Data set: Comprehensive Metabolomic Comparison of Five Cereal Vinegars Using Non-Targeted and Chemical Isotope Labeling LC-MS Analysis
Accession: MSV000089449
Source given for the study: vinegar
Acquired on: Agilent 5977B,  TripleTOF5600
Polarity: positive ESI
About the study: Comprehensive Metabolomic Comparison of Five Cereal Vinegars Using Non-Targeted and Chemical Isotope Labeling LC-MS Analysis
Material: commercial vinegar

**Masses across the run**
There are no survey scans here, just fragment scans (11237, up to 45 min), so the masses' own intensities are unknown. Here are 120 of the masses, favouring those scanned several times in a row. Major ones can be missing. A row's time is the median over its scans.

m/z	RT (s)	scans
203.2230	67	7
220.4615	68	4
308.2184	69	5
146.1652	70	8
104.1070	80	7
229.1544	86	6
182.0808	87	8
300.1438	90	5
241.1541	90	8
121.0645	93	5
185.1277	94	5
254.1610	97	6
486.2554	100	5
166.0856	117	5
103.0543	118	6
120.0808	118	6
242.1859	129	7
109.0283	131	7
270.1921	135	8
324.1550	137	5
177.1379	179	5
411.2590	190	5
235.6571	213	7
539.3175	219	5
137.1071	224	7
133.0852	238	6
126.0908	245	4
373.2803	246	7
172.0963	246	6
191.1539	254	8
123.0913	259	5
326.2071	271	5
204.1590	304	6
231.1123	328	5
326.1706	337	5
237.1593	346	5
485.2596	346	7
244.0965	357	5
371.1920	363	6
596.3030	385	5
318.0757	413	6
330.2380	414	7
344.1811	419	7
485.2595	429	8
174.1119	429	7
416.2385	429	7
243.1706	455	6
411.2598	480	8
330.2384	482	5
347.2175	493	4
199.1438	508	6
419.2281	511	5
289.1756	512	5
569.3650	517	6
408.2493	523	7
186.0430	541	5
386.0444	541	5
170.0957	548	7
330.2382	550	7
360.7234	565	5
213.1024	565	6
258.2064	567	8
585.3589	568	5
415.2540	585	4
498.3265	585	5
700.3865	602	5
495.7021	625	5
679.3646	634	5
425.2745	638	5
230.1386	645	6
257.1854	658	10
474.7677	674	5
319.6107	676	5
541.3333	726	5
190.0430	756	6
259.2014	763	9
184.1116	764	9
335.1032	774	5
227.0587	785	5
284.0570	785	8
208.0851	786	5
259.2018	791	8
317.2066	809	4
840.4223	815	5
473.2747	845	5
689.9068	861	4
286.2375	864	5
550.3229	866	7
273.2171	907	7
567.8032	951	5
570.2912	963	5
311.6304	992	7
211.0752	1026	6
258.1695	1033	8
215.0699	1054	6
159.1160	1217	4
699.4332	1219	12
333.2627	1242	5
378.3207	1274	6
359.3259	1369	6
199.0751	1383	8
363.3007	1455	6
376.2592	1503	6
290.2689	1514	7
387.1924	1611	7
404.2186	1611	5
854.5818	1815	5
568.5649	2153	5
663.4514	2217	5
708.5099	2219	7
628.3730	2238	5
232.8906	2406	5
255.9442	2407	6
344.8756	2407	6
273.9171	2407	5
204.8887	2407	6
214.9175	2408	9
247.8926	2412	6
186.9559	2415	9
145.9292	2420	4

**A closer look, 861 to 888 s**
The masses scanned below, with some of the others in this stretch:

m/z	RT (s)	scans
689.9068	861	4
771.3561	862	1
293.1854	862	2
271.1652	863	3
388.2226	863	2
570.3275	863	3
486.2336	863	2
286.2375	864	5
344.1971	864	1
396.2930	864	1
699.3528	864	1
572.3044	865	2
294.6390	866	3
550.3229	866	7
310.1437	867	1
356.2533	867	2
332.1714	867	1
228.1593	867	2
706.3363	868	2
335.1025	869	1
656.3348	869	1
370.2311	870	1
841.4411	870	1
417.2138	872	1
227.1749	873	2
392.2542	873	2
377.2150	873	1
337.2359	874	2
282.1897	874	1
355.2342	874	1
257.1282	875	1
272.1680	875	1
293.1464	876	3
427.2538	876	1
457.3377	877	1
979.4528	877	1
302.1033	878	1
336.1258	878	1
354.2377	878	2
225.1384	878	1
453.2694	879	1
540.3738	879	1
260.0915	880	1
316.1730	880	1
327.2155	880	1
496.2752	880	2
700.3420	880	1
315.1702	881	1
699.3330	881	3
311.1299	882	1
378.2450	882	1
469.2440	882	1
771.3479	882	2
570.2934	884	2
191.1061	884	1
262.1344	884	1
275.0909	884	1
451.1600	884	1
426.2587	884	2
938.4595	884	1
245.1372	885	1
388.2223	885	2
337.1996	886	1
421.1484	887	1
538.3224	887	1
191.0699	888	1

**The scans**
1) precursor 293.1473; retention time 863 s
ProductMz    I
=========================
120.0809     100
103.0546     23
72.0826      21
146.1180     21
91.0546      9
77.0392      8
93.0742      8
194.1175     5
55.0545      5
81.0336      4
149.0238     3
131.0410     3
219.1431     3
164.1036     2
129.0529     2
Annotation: Ion C13H22N2NaO4+, likely [M+Na]+ of C13H22N2O4; structure open. Another ion of the same compound would help confirm this. Confidence 0.83.
Peaks: 55.0545 C4H7+ | 77.0392 C6H5+ | 81.0336 C5H5O+ | 91.0546 C7H7+ | 103.0546 C8H7+ | 120.0809 C8H10N+ | 146.1180 C7H16NO2+ | 194.1175 C11H16NO2+

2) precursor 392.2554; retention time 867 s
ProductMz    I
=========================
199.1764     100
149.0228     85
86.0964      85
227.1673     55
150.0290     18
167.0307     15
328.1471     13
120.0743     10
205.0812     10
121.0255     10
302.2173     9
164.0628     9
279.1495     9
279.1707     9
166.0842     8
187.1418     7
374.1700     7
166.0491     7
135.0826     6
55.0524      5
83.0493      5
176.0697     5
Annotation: Ion C21H34N3O4+, likely [M+H]+ of C21H33N3O4; structure open. A better scan would help confirm this. Confidence 0.78.
Ranked candidates for C21H33N3O4 [M+H]+: Leu-Leu-Phe, CC(C)CC(N)C(=O)NC(CC(C)C)C(=O)NC(Cc1ccccc1)C(=O)O 0.15 | Ile-Leu-Phe, CCC(C)C(N)C(=O)NC(CC(C)C)C(=O)NC(Cc1ccccc1)C(=O)O 0.04 | Leu-Ile-Phe, CCC(C)C(NC(=O)C(N)CC(C)C)C(=O)NC(Cc1ccccc1)C(=O)O 0.03 | Ile-Ile-Phe, CCC(C)C(N)C(=O)NC(C(=O)NC(Cc1ccccc1)C(=O)O)C(C)CC 0.03 | something else 0.75
Peaks: 83.0493 C5H7O+ | 86.0964 C5H12N+ | 121.0255 C2H5N2O4+ | 149.0228 C8H5O3+ | 166.0491 C8H8NO3+ | 176.0697 C10H10NO2+ | 227.1673 C16H21N+• | 279.1495 C18H19N2O+ | 279.1707 C15H23N2O3+

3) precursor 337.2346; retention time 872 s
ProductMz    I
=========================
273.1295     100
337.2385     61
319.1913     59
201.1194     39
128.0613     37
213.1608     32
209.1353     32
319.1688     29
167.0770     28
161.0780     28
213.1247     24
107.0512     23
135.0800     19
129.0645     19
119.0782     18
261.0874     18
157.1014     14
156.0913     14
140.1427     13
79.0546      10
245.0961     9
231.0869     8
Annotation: Best ion formula, uncertain: C20H33O4+. A better scan would help confirm this. Much of the strong signal is not assigned to this ion.

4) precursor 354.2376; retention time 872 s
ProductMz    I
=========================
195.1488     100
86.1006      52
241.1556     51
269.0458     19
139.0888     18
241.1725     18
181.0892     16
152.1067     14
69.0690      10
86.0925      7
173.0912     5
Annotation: Best ion formula, uncertain: C18H32N3O4+. Confidence 0.68.
Peaks: 69.0690 C5H9+ | 152.1067 C9H14NO+ | 173.0912 C7H13N2O3+ | 181.0892 C13H11N+• | 195.1488 C11H19N2O+ | 241.1556 C12H21N2O3+

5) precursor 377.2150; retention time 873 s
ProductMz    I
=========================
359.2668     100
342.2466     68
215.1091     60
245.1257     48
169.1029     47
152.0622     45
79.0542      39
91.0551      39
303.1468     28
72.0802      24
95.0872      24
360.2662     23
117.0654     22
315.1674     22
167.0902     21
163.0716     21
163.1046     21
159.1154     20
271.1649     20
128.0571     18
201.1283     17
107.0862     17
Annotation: Fragments with one fitting formula: 117.0654 C4H9N2O2+, 107.0862 C8H11+, 91.0551 C7H7+, 79.0542 C6H7+, 72.0802 C4H10N+. Commonly read as 91.0551 (benzyl or tropylium), though other structures fit.

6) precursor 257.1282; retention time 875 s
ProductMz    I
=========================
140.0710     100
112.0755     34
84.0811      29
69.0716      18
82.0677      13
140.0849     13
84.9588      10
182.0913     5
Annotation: The ion is C15H17N2O2+. Confidence 1.00.
Peaks: 84.0811 C5H10N+ | 112.0755 C6H10NO+ | 140.0710 C7H10NO2+

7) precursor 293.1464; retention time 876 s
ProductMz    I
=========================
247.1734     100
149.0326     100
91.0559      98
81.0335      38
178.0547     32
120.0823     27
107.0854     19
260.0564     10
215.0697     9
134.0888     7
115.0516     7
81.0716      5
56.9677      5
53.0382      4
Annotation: The ion is C13H22N2NaO4+. Another ion of the same compound would help confirm this.

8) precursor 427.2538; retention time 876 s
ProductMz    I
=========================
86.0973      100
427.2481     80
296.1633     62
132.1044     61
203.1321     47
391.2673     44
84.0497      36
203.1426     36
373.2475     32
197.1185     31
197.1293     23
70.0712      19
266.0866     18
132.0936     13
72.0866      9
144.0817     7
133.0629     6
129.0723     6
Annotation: Ion C20H35N4O6+, likely [M+H]+ of C20H34N4O6; structure open. A better scan would help confirm this. Confidence 0.83.
Peaks: 86.0973 C5H12N+ | 132.0936 C10H12+• | 144.0817 C10H10N+ | 197.1185 C11H17O3+ | 197.1293 C10H17N2O2+ | 203.1321 C13H17NO+• | 203.1426 C14H19O+

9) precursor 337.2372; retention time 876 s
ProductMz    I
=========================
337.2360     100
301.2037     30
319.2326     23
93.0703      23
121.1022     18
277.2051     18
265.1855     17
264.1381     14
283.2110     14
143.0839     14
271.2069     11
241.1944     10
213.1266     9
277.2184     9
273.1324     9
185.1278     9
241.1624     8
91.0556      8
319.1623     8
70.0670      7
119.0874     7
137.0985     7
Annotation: Precursor loses C2H4O2 to 277.2184. Fragments with one fitting formula: 121.1022 C9H13+, 93.0703 C7H9+.

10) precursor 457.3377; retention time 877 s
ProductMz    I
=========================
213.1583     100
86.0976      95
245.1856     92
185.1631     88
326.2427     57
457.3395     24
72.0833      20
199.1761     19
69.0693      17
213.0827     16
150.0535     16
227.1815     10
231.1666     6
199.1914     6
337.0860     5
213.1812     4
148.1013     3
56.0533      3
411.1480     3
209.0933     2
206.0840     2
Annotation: Fragments with one fitting formula: 86.0976 C5H12N+, 69.0693 C5H9+. Commonly read as 86.0976 (leucine or isoleucine immonium), though other structures fit.

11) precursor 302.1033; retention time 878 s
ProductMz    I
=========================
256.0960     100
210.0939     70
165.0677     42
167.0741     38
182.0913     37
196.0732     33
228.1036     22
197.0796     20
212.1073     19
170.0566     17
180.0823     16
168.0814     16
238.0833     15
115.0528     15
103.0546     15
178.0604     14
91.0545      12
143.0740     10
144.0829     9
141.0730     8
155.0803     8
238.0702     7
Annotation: Best ion formula, uncertain: C16H16NO5+. A better scan would help confirm this. Confidence 0.69.
Peaks: 91.0545 C7H7+ | 103.0546 C8H7+ | 143.0740 C10H9N+• | 167.0741 C12H9N+• | 168.0814 C12H10N+ | 170.0566 C8H10O4+• | 180.0823 C13H10N+ | 196.0732 C10H12O4+• | 212.1073 C14H14NO+ | 228.1036 C14H14NO2+ | 238.0702 C11H12NO5+ | 238.0833 C12H14O5+• | 256.0960 C15H14NO3+

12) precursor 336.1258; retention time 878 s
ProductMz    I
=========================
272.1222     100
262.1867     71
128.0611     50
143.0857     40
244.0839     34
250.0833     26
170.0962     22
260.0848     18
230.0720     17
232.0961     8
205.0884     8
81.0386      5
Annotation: Fragments with one fitting formula: 170.0962 C12H12N+, 143.0857 C11H11+.

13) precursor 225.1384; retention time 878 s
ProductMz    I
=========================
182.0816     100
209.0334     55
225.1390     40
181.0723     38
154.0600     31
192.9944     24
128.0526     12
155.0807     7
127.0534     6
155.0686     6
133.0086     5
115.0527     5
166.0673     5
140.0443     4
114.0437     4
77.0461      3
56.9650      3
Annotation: The ion is C15H17N2+. A better scan would help confirm this. Much of the strong signal is not assigned to this ion.

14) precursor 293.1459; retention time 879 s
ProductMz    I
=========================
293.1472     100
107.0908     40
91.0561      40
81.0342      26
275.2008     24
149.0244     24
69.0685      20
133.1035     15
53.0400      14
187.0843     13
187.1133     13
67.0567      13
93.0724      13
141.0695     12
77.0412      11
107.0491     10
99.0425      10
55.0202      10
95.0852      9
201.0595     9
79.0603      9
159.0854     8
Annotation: The ion is C13H22N2NaO4+. Another ion of the same compound would help confirm this.

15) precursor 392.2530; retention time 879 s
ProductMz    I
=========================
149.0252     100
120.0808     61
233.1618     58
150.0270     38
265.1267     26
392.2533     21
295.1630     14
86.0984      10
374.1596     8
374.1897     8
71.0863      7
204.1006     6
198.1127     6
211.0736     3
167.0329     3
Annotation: Ion C21H34N3O4+, likely [M+H]+ of C21H33N3O4; structure open. Confidence 0.91. Class: Polypeptides. A better scan would help confirm this.
Ranked candidates for C21H33N3O4 [M+H]+: Phe-Leu-Ile, CCC(C)C(NC(=O)C(CC(C)C)NC(=O)C(N)Cc1ccccc1)C(=O)O 0.04 | Phe-Ile-Leu, CCC(C)C(NC(=O)C(N)Cc1ccccc1)C(=O)NC(CC(C)C)C(=O)O 0.04 | Ile-Phe-Ile, CCC(C)C(N)C(=O)NC(Cc1ccccc1)C(=O)NC(C(=O)O)C(C)CC 0.03 | Leu-Phe-Leu, CC(C)CC(N)C(=O)NC(Cc1ccccc1)C(=O)NC(CC(C)C)C(=O)O 0.03 | something else 0.86
Peaks: 71.0863 C5H11+ | 120.0808 C8H10N+ | 198.1127 C10H16NO3+ | 392.2533 precursor

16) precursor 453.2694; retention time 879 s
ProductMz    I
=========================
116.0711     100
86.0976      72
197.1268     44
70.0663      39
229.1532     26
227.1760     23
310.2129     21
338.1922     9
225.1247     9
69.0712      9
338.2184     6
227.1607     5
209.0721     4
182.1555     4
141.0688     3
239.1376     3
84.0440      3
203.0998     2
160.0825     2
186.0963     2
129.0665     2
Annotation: Ion C22H37N4O6+, likely [M+H]+ of C22H36N4O6; structure open. Confidence 0.78.
Peaks: 70.0663 C4H8N+ | 86.0976 C5H12N+ | 116.0711 C5H10NO2+ | 209.0721 C13H9N2O+ | 225.1247 C11H17N2O3+ | 227.1760 C12H23N2O2+ | 310.2129 C16H28N3O3+

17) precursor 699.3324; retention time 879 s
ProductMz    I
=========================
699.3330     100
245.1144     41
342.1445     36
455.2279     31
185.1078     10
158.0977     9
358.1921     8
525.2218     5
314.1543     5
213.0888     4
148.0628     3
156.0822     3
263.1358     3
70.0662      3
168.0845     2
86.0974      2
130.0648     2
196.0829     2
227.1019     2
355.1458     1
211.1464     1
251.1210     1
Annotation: Fragments with one fitting formula: 158.0977 C11H12N+, 130.0648 C9H8N+, 86.0974 C5H12N+, 70.0662 C4H8N+.

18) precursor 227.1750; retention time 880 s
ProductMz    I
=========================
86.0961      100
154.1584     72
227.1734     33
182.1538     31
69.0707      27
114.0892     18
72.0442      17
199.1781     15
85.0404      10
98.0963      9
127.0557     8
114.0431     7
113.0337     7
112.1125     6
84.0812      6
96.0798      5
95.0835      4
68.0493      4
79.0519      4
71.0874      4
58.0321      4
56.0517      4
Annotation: The ion is C12H23N2O2+. Confidence 1.00.
Peaks: 68.0493 C4H6N+ | 69.0707 C5H9+ | 72.0442 C3H6NO+ | 84.0812 C5H10N+ | 85.0404 C3H5N2O+ | 86.0961 C5H12N+ | 98.0963 C6H12N+ | 112.1125 C7H14N+ | 113.0337 C4H5N2O2+ | 154.1584 C10H20N+ | 182.1538 C11H20NO+ | 227.1734 precursor

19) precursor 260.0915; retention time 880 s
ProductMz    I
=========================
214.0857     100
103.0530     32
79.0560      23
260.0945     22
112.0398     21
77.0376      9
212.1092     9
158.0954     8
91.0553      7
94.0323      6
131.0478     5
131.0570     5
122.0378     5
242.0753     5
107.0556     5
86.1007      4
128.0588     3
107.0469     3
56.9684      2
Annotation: Ion C14H14NO4+, likely [M+H]+ of C14H13NO4; structure open. A better scan would help confirm this. Confidence 0.90.
Peaks: 77.0376 C6H5+ | 91.0553 C7H7+ | 112.0398 C5H6NO2+ | 214.0857 C13H12NO2+ | 260.0945 precursor

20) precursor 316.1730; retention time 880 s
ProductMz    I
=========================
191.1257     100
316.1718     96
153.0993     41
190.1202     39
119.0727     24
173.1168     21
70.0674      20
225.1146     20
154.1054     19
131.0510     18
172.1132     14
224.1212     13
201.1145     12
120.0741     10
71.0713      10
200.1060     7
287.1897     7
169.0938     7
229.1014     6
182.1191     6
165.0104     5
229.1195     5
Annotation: Best ion formula, uncertain: C18H23N2O3+. What was isolated is the M+1 isotope of that ion.

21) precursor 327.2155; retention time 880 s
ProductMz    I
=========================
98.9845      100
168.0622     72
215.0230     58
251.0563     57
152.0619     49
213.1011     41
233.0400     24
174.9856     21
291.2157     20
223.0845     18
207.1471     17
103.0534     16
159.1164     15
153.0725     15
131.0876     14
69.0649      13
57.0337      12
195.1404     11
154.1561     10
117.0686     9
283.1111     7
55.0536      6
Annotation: Fragments with one fitting formula: 159.1164 C12H15+, 57.0337 C3H5O+, 55.0536 C4H7+.

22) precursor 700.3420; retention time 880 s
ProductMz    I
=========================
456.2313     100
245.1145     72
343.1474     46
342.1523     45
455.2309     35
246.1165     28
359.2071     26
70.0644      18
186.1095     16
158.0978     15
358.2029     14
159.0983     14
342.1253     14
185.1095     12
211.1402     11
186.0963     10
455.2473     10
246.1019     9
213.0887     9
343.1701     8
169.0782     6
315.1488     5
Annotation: Formula only (level 4): C38H43F2N7O4, [M+H]+.
Peaks: 70.0644 C4H8N+ | 186.0963 C9H12F2N2+• | 211.1402 C6H19N4O4+

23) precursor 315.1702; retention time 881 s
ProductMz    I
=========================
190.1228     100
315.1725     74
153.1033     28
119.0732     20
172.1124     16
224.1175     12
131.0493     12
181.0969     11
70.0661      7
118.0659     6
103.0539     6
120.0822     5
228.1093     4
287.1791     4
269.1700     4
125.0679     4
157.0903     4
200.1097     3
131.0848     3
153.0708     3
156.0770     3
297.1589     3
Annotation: Ion C18H23N2O3+, likely [M+H]+ of C18H22N2O3; structure open. Confidence 0.80.
Peaks: 70.0661 C4H8N+ | 103.0539 C8H7+ | 118.0659 C8H8N+ | 119.0732 C8H9N+• | 131.0493 C9H7O+ | 153.1033 C8H13N2O+ | 172.1124 C12H14N+ | 181.0969 C9H13N2O2+ | 190.1228 C12H16NO+ | 224.1175 C11H16N2O3+• | 315.1725 precursor

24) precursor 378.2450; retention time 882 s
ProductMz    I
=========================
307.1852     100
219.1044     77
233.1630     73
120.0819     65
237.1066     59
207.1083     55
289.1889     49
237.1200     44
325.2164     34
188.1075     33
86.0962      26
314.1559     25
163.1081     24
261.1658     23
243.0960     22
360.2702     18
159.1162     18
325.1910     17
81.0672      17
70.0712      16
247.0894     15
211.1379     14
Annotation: Fragments with one fitting formula: 120.0819 C8H10N+, 86.0962 C5H12N+. Commonly read as 120.0819 (phenylalanine immonium), 86.0962 (leucine or isoleucine immonium), though other structures fit.

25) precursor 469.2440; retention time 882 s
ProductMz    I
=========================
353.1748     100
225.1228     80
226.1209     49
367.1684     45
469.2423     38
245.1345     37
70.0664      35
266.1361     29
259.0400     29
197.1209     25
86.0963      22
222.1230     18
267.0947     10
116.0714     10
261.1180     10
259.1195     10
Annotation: Fragments with one fitting formula: 116.0714 C5H10NO2+, 86.0963 C5H12N+. Commonly read as 86.0963 (leucine or isoleucine immonium), though other structures fit.

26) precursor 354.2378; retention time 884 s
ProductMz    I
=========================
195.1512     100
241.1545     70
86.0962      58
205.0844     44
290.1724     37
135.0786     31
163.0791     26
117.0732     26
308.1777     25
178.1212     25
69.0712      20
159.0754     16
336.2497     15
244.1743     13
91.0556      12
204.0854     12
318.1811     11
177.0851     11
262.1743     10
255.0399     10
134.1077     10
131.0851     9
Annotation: Ion C18H32N3O4+, likely [M+H]+ of C18H31N3O4; structure open.

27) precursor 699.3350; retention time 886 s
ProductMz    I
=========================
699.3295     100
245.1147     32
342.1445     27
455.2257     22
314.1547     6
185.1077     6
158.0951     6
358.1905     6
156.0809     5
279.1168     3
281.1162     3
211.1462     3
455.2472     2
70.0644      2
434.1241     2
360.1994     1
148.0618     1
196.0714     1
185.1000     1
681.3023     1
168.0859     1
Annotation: Fragments with one fitting formula: 156.0809 C11H10N+, 70.0644 C4H8N+.

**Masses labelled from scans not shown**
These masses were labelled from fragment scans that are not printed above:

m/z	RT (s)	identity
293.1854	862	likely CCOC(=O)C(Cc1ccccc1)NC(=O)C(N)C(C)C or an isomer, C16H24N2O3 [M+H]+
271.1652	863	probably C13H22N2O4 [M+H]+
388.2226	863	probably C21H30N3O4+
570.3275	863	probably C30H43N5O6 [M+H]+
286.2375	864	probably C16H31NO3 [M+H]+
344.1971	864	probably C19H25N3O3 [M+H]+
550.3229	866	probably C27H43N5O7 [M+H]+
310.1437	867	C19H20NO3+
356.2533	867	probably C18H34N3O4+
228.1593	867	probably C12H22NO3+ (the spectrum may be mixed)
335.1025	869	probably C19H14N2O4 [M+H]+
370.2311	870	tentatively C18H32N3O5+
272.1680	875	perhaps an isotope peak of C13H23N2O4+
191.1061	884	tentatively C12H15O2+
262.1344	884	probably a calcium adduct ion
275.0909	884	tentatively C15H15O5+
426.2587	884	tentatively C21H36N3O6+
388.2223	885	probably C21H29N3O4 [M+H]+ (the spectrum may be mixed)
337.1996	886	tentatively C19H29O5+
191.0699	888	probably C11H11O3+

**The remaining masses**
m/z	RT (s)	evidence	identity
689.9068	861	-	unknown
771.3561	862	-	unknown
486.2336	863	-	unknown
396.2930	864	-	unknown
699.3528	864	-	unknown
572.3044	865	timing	probably [M+Na]+ of the molecule that gives 550.3229 (C27H43N5O7)
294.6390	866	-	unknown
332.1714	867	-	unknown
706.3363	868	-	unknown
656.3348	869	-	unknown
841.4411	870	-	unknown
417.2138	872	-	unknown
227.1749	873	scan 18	C12H23N2O2+
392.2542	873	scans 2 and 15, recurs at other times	probably C21H33N3O4 [M+H]+ (perhaps background, or a peak's tail)
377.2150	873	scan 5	unknown
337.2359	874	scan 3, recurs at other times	tentatively C20H33O4+ (the spectrum may be mixed) (perhaps background, or a peak's tail)
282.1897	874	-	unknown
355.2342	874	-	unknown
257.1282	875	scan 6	C15H17N2O2+
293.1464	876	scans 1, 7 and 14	probably C13H22N2O4 [M+Na]+
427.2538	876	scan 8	probably C20H34N4O6 [M+H]+
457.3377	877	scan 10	unknown
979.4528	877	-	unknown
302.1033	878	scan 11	tentatively C16H16NO5+
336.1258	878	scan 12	unknown
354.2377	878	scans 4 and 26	probably C18H31N3O4 [M+H]+
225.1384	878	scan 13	probably C15H17N2+ (the spectrum may be mixed)
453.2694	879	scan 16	probably C22H36N4O6 [M+H]+
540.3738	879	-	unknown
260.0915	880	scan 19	probably C14H13NO4 [M+H]+
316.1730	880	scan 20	perhaps an isotope peak of C18H23N2O3+
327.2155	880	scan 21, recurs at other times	unknown (perhaps background, or a peak's tail)
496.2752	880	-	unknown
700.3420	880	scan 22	probably C38H43F2N7O4 [M+H]+
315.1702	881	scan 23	probably C18H22N2O3 [M+H]+
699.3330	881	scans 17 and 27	unknown
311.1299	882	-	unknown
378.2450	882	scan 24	unknown
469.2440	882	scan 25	unknown
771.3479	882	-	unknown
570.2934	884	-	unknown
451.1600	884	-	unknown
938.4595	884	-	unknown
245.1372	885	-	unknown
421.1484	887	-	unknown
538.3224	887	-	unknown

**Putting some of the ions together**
- At 866 s, 2 masses probably come from one molecule, C27H43N5O7: 550.3229 [M+H]+ and 572.3044 [M+Na]+.